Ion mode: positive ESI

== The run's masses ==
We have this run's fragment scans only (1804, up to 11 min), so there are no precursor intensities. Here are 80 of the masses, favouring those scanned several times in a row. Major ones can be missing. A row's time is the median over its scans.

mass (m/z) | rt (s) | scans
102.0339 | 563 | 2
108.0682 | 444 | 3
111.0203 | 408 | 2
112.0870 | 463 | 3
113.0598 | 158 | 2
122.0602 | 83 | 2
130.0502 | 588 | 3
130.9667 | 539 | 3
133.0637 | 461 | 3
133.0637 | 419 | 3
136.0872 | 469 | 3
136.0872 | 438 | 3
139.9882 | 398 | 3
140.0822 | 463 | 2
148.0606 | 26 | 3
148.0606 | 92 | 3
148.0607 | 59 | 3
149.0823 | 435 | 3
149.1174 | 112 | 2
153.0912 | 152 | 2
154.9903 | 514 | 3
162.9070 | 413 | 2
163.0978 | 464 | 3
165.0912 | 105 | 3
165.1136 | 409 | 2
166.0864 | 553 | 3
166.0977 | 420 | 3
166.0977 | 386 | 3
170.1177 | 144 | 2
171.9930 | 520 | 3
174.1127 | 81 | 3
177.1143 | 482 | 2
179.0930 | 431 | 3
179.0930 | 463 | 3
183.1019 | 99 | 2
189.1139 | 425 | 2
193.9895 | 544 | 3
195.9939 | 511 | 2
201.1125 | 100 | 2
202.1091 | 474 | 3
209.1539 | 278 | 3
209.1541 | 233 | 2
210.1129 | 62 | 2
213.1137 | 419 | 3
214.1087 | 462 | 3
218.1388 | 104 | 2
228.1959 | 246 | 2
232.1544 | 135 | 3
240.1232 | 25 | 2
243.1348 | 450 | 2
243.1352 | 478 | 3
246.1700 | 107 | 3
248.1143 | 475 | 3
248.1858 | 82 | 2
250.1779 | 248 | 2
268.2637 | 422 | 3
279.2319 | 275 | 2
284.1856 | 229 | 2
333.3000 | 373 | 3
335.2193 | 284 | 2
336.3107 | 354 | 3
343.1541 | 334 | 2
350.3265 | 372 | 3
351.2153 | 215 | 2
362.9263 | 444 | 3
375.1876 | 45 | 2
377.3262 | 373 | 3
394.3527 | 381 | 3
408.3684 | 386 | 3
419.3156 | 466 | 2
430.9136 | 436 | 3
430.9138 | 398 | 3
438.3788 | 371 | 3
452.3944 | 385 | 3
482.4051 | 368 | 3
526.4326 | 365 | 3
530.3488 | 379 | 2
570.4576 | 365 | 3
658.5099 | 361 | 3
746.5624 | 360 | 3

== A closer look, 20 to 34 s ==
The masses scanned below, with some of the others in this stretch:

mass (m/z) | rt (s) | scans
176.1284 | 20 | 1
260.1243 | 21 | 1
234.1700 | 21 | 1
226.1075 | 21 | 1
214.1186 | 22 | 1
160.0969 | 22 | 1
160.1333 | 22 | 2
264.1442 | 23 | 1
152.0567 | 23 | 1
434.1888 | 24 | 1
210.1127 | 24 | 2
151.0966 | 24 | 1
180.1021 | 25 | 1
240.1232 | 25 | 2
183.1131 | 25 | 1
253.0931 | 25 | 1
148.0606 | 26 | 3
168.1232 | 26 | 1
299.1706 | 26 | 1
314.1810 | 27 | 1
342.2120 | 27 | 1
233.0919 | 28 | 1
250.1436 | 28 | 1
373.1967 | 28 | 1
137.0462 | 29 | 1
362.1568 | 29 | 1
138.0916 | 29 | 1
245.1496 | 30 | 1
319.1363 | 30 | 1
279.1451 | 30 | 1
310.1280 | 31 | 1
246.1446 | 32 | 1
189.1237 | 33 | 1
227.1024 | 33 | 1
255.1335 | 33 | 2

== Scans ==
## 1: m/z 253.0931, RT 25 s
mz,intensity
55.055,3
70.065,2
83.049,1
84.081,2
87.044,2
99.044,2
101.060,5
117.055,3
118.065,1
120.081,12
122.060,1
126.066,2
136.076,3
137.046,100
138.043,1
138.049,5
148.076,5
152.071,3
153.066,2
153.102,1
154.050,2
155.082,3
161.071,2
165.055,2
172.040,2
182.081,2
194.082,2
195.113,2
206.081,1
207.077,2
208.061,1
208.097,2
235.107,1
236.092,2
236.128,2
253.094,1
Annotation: [M+H]+ of C10H12N4O4; probably Deoxyinosine, O=c1[nH]cnc2c1ncn2C1CC(O)C(CO)O1 or a near isomer.
Candidates for C10H12N4O4 [M+H]+, with the chance of each: 0.36 Deoxyinosine, O=c1[nH]cnc2c1ncn2C1CC(O)C(CO)O1 | 0.64 something else
Peak assignments: 101.060: C5H9O2+ | 120.081: C8H10N+ | 137.046: C5H5N4O+ | 148.076: C9H10NO+ | 253.094: C10H13N4O4+ precursor

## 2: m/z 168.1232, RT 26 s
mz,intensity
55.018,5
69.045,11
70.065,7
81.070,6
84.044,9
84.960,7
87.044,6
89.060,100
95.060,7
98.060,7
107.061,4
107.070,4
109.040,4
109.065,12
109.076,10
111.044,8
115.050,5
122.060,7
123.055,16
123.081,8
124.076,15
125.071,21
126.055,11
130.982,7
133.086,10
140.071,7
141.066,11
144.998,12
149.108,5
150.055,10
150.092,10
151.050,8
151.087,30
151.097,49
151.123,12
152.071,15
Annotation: [M+NH4]+ of C6H14O4; best candidate, uncertain: Triethylene glycol, OCCOCCOCCO.

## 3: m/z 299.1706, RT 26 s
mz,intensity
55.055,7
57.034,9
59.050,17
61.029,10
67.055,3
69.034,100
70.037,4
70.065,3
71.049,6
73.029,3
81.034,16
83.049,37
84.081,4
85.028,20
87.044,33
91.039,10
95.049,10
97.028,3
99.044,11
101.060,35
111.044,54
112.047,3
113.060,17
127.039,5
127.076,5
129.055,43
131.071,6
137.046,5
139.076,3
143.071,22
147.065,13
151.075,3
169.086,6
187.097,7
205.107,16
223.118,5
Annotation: Ion formula probably C12H27O8+.
Peak assignments: 55.055: C4H7+ | 57.034: C3H5O+ | 59.050: C3H7O+ | 61.029: C2H5O2+ | 69.034: C4H5O+ | 71.049: C4H7O+ | 81.034: C5H5O+ | 83.049: C5H7O+ | 85.028: C4H5O2+ | 87.044: C4H7O2+ | 91.039: C3H7O3+ | 95.049: C6H7O+ | 99.044: C5H7O2+ | 101.060: C5H9O2+ | 111.044: C6H7O2+ | 113.060: C6H9O2+ | 127.039: C6H7O3+ | 127.076: C7H11O2+ | 129.055: C6H9O3+ | 131.071: C6H11O3+ | 143.071: C7H11O3+ | 147.065: C6H11O4+ | 169.086: C9H13O3+ | 187.097: C9H15O4+ | 205.107: C9H17O5+ | 223.118: C9H19O6+ loss of C3H8O2

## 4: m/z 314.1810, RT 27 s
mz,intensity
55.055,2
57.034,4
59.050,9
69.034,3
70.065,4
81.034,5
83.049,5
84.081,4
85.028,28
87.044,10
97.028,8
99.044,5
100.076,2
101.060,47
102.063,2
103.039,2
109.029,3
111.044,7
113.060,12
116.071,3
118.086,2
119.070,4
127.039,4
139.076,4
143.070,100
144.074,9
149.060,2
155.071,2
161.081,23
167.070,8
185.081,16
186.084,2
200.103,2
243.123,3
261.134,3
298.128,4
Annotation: Likely formula C12H24O8 ([M+NH4]+, ion C12H28NO8+).
Peak assignments: 57.034: C3H5O+ | 59.050: C3H7O+ | 81.034: C5H5O+ | 83.049: C5H7O+ | 85.028: C4H5O2+ | 87.044: C4H7O2+ | 97.028: C5H5O2+ | 99.044: C5H7O2+ | 101.060: C5H9O2+ | 111.044: C6H7O2+ | 113.060: C6H9O2+ | 119.070: C5H11O3+ | 143.070: C7H11O3+ | 161.081: C7H13O4+ | 167.070: C9H11O3+ | 185.081: C9H13O4+

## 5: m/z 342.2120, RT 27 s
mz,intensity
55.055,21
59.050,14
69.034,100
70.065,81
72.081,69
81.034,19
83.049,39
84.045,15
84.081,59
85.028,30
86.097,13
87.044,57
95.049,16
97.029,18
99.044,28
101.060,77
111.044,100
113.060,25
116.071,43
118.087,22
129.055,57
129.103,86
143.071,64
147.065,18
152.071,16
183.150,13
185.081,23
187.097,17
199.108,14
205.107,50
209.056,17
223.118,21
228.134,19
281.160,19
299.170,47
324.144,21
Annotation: Small ions: 129.103 C6H13N2O+, 129.055 C6H9O3+, 118.087 C5H12NO2+, 116.071 C5H10NO2+, 113.060 C6H9O2+, 111.044 C6H7O2+, 101.060 C5H9O2+, 99.044 C5H7O2+, 97.029 C5H5O2+, 95.049 C6H7O+, 87.044 C4H7O2+, 86.097 C5H12N+, 85.028 C4H5O2+, 84.081 C5H10N+, 84.045 C4H6NO+, 83.049 C5H7O+, 81.034 C5H5O+, 72.081 C4H10N+, 70.065 C4H8N+, 69.034 C4H5O+, 59.050 C3H7O+, 55.055 C4H7+.

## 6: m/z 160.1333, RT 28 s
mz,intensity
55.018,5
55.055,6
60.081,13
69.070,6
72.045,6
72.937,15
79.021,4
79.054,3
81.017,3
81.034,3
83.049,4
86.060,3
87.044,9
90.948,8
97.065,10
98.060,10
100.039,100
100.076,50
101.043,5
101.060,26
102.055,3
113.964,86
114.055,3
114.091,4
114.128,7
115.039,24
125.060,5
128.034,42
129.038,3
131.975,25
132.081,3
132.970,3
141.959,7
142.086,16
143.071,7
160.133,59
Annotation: Ion formula probably C8H18NO2+. Much of the strong signal is not assigned to this ion.

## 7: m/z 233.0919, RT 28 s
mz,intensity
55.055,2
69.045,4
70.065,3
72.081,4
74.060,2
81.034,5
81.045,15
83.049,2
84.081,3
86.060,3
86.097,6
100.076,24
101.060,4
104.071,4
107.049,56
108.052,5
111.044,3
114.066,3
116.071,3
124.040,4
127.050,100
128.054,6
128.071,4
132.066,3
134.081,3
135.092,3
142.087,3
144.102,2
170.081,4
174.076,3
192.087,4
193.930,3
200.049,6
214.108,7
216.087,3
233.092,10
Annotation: Ion formula probably C12H13N2O3+.
Peak assignments: 81.034: C5H5O+ | 81.045: C4H5N2+ | 101.060: C5H9O2+ | 107.049: C7H7O+ | 127.050: C5H7N2O2+ | 233.092: C12H13N2O3+ precursor

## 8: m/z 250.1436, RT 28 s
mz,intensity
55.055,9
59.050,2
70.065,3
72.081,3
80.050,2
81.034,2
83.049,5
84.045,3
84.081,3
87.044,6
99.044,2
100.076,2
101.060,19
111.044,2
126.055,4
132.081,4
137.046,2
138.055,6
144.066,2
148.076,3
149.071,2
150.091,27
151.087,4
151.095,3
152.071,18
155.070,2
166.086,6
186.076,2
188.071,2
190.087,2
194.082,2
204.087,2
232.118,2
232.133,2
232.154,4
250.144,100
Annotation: Composition C14H20NO3+; not identified further.
Peak assignments: 55.055: C4H7+ | 59.050: C3H7O+ | 70.065: C4H8N+ | 72.081: C4H10N+ | 80.050: C5H6N+ | 81.034: C5H5O+ | 83.049: C5H7O+ | 84.045: C4H6NO+ | 84.081: C5H10N+ | 87.044: C4H7O2+ | 99.044: C5H7O2+ | 100.076: C5H10NO+ | 101.060: C5H9O2+ | 111.044: C6H7O2+ | 126.055: C6H8NO2+ | 132.081: C9H10N+ | 138.055: C7H8NO2+ | 144.066: C6H10NO3+ | 148.076: C9H10NO+ | 150.091: C9H12NO+ | 152.071: C8H10NO2+ loss of C6H10O | 155.070: C8H11O3+ loss of C6H9N | 166.086: C9H12NO2+ loss of C5H8O | 188.071: C11H10NO2+ | 190.087: C11H12NO2+ loss of C3H8O | 194.082: C10H12NO3+ loss of C4H8 | 232.133: C14H18NO2+ loss of H2O | 250.144: C14H20NO3+ precursor

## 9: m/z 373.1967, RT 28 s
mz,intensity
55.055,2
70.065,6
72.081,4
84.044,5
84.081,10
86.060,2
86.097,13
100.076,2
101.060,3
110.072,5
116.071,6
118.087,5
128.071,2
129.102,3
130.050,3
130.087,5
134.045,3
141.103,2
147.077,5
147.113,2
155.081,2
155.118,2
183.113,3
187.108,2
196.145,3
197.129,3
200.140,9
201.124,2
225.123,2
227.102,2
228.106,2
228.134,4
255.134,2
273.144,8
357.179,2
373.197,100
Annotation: Ion formula probably C17H29N2O7+. This ion alone may not settle the call.
Peak assignments: 55.055: C4H7+ | 70.065: C4H8N+ | 72.081: C4H10N+ | 84.044: C4H6NO+ | 84.081: C5H10N+ | 86.060: C4H8NO+ | 86.097: C5H12N+ | 100.076: C5H10NO+ | 101.060: C5H9O2+ | 116.071: C5H10NO2+ | 118.087: C5H12NO2+ | 128.071: C6H10NO2+ | 129.102: C6H13N2O+ | 130.050: C5H8NO3+ | 130.087: C6H12NO2+ | 134.045: C4H8NO4+ | 141.103: C7H13N2O+ | 147.077: C5H11N2O3+ | 147.113: C6H15N2O2+ | 155.081: C7H11N2O2+ | 155.118: C8H15N2O+ | 183.113: C9H15N2O2+ | 187.108: C8H15N2O3+ | 197.129: C10H17N2O2+ | 201.124: C9H17N2O3+ | 225.123: C11H17N2O3+ | 227.102: C10H15N2O4+ | 255.134: C12H19N2O4+ | 273.144: C12H21N2O5+ | 357.179: C17H27NO7+• | 373.197: C17H29N2O7+ precursor

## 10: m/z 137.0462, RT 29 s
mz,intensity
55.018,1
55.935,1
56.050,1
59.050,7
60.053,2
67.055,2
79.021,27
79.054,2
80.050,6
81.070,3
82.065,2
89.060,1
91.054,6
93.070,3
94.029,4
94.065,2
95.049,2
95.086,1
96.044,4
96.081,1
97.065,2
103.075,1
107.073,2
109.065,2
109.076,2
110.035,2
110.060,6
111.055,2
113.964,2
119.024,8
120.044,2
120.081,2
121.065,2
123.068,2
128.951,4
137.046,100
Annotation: Ion formula probably C5H5N4O+. This scan alone may not settle the call.

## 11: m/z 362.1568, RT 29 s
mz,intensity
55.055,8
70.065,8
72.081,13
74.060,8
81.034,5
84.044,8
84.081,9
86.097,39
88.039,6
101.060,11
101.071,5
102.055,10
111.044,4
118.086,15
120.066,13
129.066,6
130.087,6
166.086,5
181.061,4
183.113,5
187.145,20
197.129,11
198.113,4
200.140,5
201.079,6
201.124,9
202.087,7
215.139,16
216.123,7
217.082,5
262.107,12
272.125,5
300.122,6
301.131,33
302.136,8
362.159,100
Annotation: Small ions: 130.087 C6H12NO2+, 129.066 C5H9N2O2+, 120.066 C4H10NO3+, 118.086 C5H12NO2+, 111.044 C6H7O2+, 102.055 C4H8NO2+, 101.071 C4H9N2O+, 101.060 C5H9O2+, 88.039 C3H6NO2+, 86.097 C5H12N+, 84.081 C5H10N+, 84.044 C4H6NO+, 81.034 C5H5O+, 74.060 C3H8NO+, 72.081 C4H10N+, 70.065 C4H8N+, 55.055 C4H7+.

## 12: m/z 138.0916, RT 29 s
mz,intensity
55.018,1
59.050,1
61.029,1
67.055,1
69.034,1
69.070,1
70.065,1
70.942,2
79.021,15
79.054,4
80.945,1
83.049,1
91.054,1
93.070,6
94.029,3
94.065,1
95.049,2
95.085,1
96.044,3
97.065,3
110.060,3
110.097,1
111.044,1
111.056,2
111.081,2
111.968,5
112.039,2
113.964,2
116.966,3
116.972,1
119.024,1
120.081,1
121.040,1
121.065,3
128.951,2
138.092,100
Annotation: Ion formula probably C8H12NO+. This scan alone may not settle the call.

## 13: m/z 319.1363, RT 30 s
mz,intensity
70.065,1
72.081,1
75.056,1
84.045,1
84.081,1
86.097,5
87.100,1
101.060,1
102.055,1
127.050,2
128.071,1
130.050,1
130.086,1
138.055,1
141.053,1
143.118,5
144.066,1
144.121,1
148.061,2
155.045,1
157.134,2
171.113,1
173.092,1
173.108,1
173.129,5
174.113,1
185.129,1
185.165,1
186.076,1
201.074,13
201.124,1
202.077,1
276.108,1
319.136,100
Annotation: Elutes with scan 4, and the two masses fit one molecule, C12H24O8, as [M+NH4]+ there and [M+Na]+ here. From this scan alone: Small ions: 174.113 C8H16NO3+, 173.129 C8H17N2O2+, 173.092 C7H13N2O3+, 171.113 C8H15N2O2+, 157.134 C8H17N2O+, 155.045 C6H7N2O3+, 148.061 C5H10NO4+, 143.118 C7H15N2O+, 138.055 C7H8NO2+, 130.086 C6H12NO2+, 130.050 C5H8NO3+, 128.071 C6H10NO2+, 127.050 C5H7N2O2+, 102.055 C4H8NO2+, 101.060 C5H9O2+, 86.097 C5H12N+, 84.081 C5H10N+, 72.081 C4H10N+, 70.065 C4H8N+.

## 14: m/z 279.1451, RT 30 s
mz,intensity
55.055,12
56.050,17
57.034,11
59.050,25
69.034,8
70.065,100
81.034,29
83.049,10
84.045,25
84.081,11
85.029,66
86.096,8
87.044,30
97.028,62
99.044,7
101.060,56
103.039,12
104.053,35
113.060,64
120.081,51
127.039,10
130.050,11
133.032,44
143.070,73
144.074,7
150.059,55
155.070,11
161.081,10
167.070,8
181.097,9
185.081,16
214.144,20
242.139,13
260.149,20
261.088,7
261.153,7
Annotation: Small ions: 143.070 C7H11O3+, 130.050 C5H8NO3+, 120.081 C8H10N+, 113.060 C6H9O2+, 103.039 C4H7O3+, 101.060 C5H9O2+, 99.044 C5H7O2+, 87.044 C4H7O2+, 86.096 C5H12N+, 85.029 C4H5O2+, 84.081 C5H10N+, 84.045 C4H6NO+, 83.049 C5H7O+, 81.034 C5H5O+, 70.065 C4H8N+, 69.034 C4H5O+, 59.050 C3H7O+, 57.034 C3H5O+, 56.050 C3H6N+, 55.055 C4H7+. Ranked ion formulas (unconfirmed): C13H19N4O3+ 0.21.

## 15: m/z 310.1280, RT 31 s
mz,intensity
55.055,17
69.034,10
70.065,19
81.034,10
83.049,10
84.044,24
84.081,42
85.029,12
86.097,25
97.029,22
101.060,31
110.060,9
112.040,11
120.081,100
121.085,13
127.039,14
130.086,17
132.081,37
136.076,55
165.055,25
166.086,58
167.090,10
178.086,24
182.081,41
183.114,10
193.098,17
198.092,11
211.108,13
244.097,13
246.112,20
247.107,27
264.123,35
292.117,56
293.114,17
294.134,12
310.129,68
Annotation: Ion formula probably C15H20NO6+.
Peak assignments: 55.055: C4H7+ | 69.034: C4H5O+ | 70.065: C4H8N+ | 81.034: C5H5O+ | 83.049: C5H7O+ | 84.044: C4H6NO+ | 84.081: C5H10N+ | 85.029: C4H5O2+ | 86.097: C5H12N+ | 97.029: C5H5O2+ | 101.060: C5H9O2+ | 110.060: C6H8NO+ | 112.040: C5H6NO2+ | 120.081: C8H10N+ | 127.039: C6H7O3+ | 130.086: C6H12NO2+ | 132.081: C9H10N+ | 136.076: C8H10NO+ | 165.055: C9H9O3+ | 166.086: C9H12NO2+ | 178.086: C10H12NO2+ | 182.081: C9H12NO3+ | 198.092: C13H12NO+ | 244.097: C14H14NO3+ | 246.112: C14H16NO3+ loss of CH2O2 + H2O | 264.123: C14H18NO4+ loss of CH2O2 | 292.117: C15H18NO5+ loss of H2O | 310.129: C15H20NO6+ precursor

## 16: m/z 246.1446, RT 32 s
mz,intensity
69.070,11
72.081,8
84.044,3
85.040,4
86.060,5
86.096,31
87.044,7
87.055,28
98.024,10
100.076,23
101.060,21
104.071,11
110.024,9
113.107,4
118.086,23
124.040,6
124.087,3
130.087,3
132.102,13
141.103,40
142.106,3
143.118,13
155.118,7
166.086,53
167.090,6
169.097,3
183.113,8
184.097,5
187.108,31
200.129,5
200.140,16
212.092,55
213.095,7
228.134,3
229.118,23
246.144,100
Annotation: Likely formula C10H19N3O4 ([M+H]+, ion C10H20N3O4+).
Candidates for C10H19N3O4 [M+H]+, with the chance of each: 0.18 Asparaginyl-Isoleucine, CCC(C)C(NC(=O)C(N)CC(N)=O)C(=O)O | 0.04 Asn-Leu, CC(C)CC(NC(=O)C(N)CC(N)=O)C(=O)O | 0.78 something else
Peak assignments: 69.070: C5H9+ | 72.081: C4H10N+ | 84.044: C4H6NO+ | 85.040: C3H5N2O+ | 86.060: C4H8NO+ | 86.096: C5H12N+ | 87.044: C4H7O2+ | 87.055: C3H7N2O+ | 98.024: C4H4NO2+ | 100.076: C5H10NO+ | 101.060: C5H9O2+ | 104.071: C4H10NO2+ | 110.024: C5H4NO2+ | 113.107: C6H13N2+ | 118.086: C5H12NO2+ | 124.040: C6H6NO2+ | 124.087: C6H10N3+ | 130.087: C6H12NO2+ | 132.102: C6H14NO2+ | 141.103: C7H13N2O+ | 143.118: C7H15N2O+ | 155.118: C8H15N2O+ loss of C2H5NO3 | 166.086: C9H12NO2+ | 169.097: C8H13N2O2+ loss of C2H7NO2 | 183.113: C9H15N2O2+ loss of CH5NO2 | 184.097: C9H14NO3+ loss of CH6N2O | 187.108: C8H15N2O3+ loss of C2H5NO | 200.140: C9H18N3O2+ loss of CH2O2 | 228.134: C10H18N3O3+ loss of H2O | 229.118: C10H17N2O4+ loss of NH3 | 246.144: C10H20N3O4+ precursor

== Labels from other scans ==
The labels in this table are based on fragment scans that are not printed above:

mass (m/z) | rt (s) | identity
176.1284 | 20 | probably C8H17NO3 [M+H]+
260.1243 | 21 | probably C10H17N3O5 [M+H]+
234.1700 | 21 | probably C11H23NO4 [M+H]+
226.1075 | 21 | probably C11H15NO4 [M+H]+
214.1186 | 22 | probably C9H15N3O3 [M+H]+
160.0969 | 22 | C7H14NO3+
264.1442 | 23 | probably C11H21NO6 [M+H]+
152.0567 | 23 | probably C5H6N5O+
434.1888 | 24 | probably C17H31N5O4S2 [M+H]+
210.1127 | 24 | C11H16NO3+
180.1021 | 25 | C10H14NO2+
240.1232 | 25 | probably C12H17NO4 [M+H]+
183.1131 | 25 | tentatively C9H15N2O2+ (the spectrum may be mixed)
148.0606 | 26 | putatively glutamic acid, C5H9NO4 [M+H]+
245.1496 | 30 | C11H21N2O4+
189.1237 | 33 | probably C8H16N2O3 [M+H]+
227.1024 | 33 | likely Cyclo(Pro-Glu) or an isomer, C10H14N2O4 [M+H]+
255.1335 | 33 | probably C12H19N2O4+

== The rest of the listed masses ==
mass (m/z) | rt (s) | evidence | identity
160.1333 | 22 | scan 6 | tentatively C8H18NO2+ (the spectrum may be mixed)
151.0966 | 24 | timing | probably [M+H]+ of the molecule that gives 168.1232 (tentatively Triethylene glycol), usually a lab contaminant
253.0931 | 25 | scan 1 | likely Deoxyinosine or an isomer, C10H12N4O4 [M+H]+
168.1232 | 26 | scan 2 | tentatively Triethylene glycol, C6H14O4 [M+NH4]+, usually a lab contaminant
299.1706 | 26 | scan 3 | tentatively C12H27O8+
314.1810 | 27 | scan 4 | probably C12H24O8 [M+NH4]+
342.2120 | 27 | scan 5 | not assigned
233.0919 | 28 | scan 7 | tentatively C12H13N2O3+
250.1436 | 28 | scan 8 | C14H20NO3+
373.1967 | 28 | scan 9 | tentatively C17H29N2O7+
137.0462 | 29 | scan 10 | tentatively C5H5N4O+
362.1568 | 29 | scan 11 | not assigned
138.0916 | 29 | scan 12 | tentatively C8H12NO+
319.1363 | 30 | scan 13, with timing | probably [M+Na]+ of the molecule that gives 314.1810 (C12H24O8)
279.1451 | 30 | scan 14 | not assigned
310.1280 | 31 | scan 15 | tentatively C15H20NO6+
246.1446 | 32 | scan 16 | probably C10H19N3O4 [M+H]+

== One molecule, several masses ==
- At 26 s, 2 masses probably come from one molecule, tentatively Triethylene glycol (C6H14O4), usually a lab contaminant: 168.1232 [M+NH4]+ and 151.0966 [M+H]+.
- At 27 s, 2 masses probably come from one molecule, C12H24O8: 314.1810 [M+NH4]+ and 319.1363 [M+Na]+.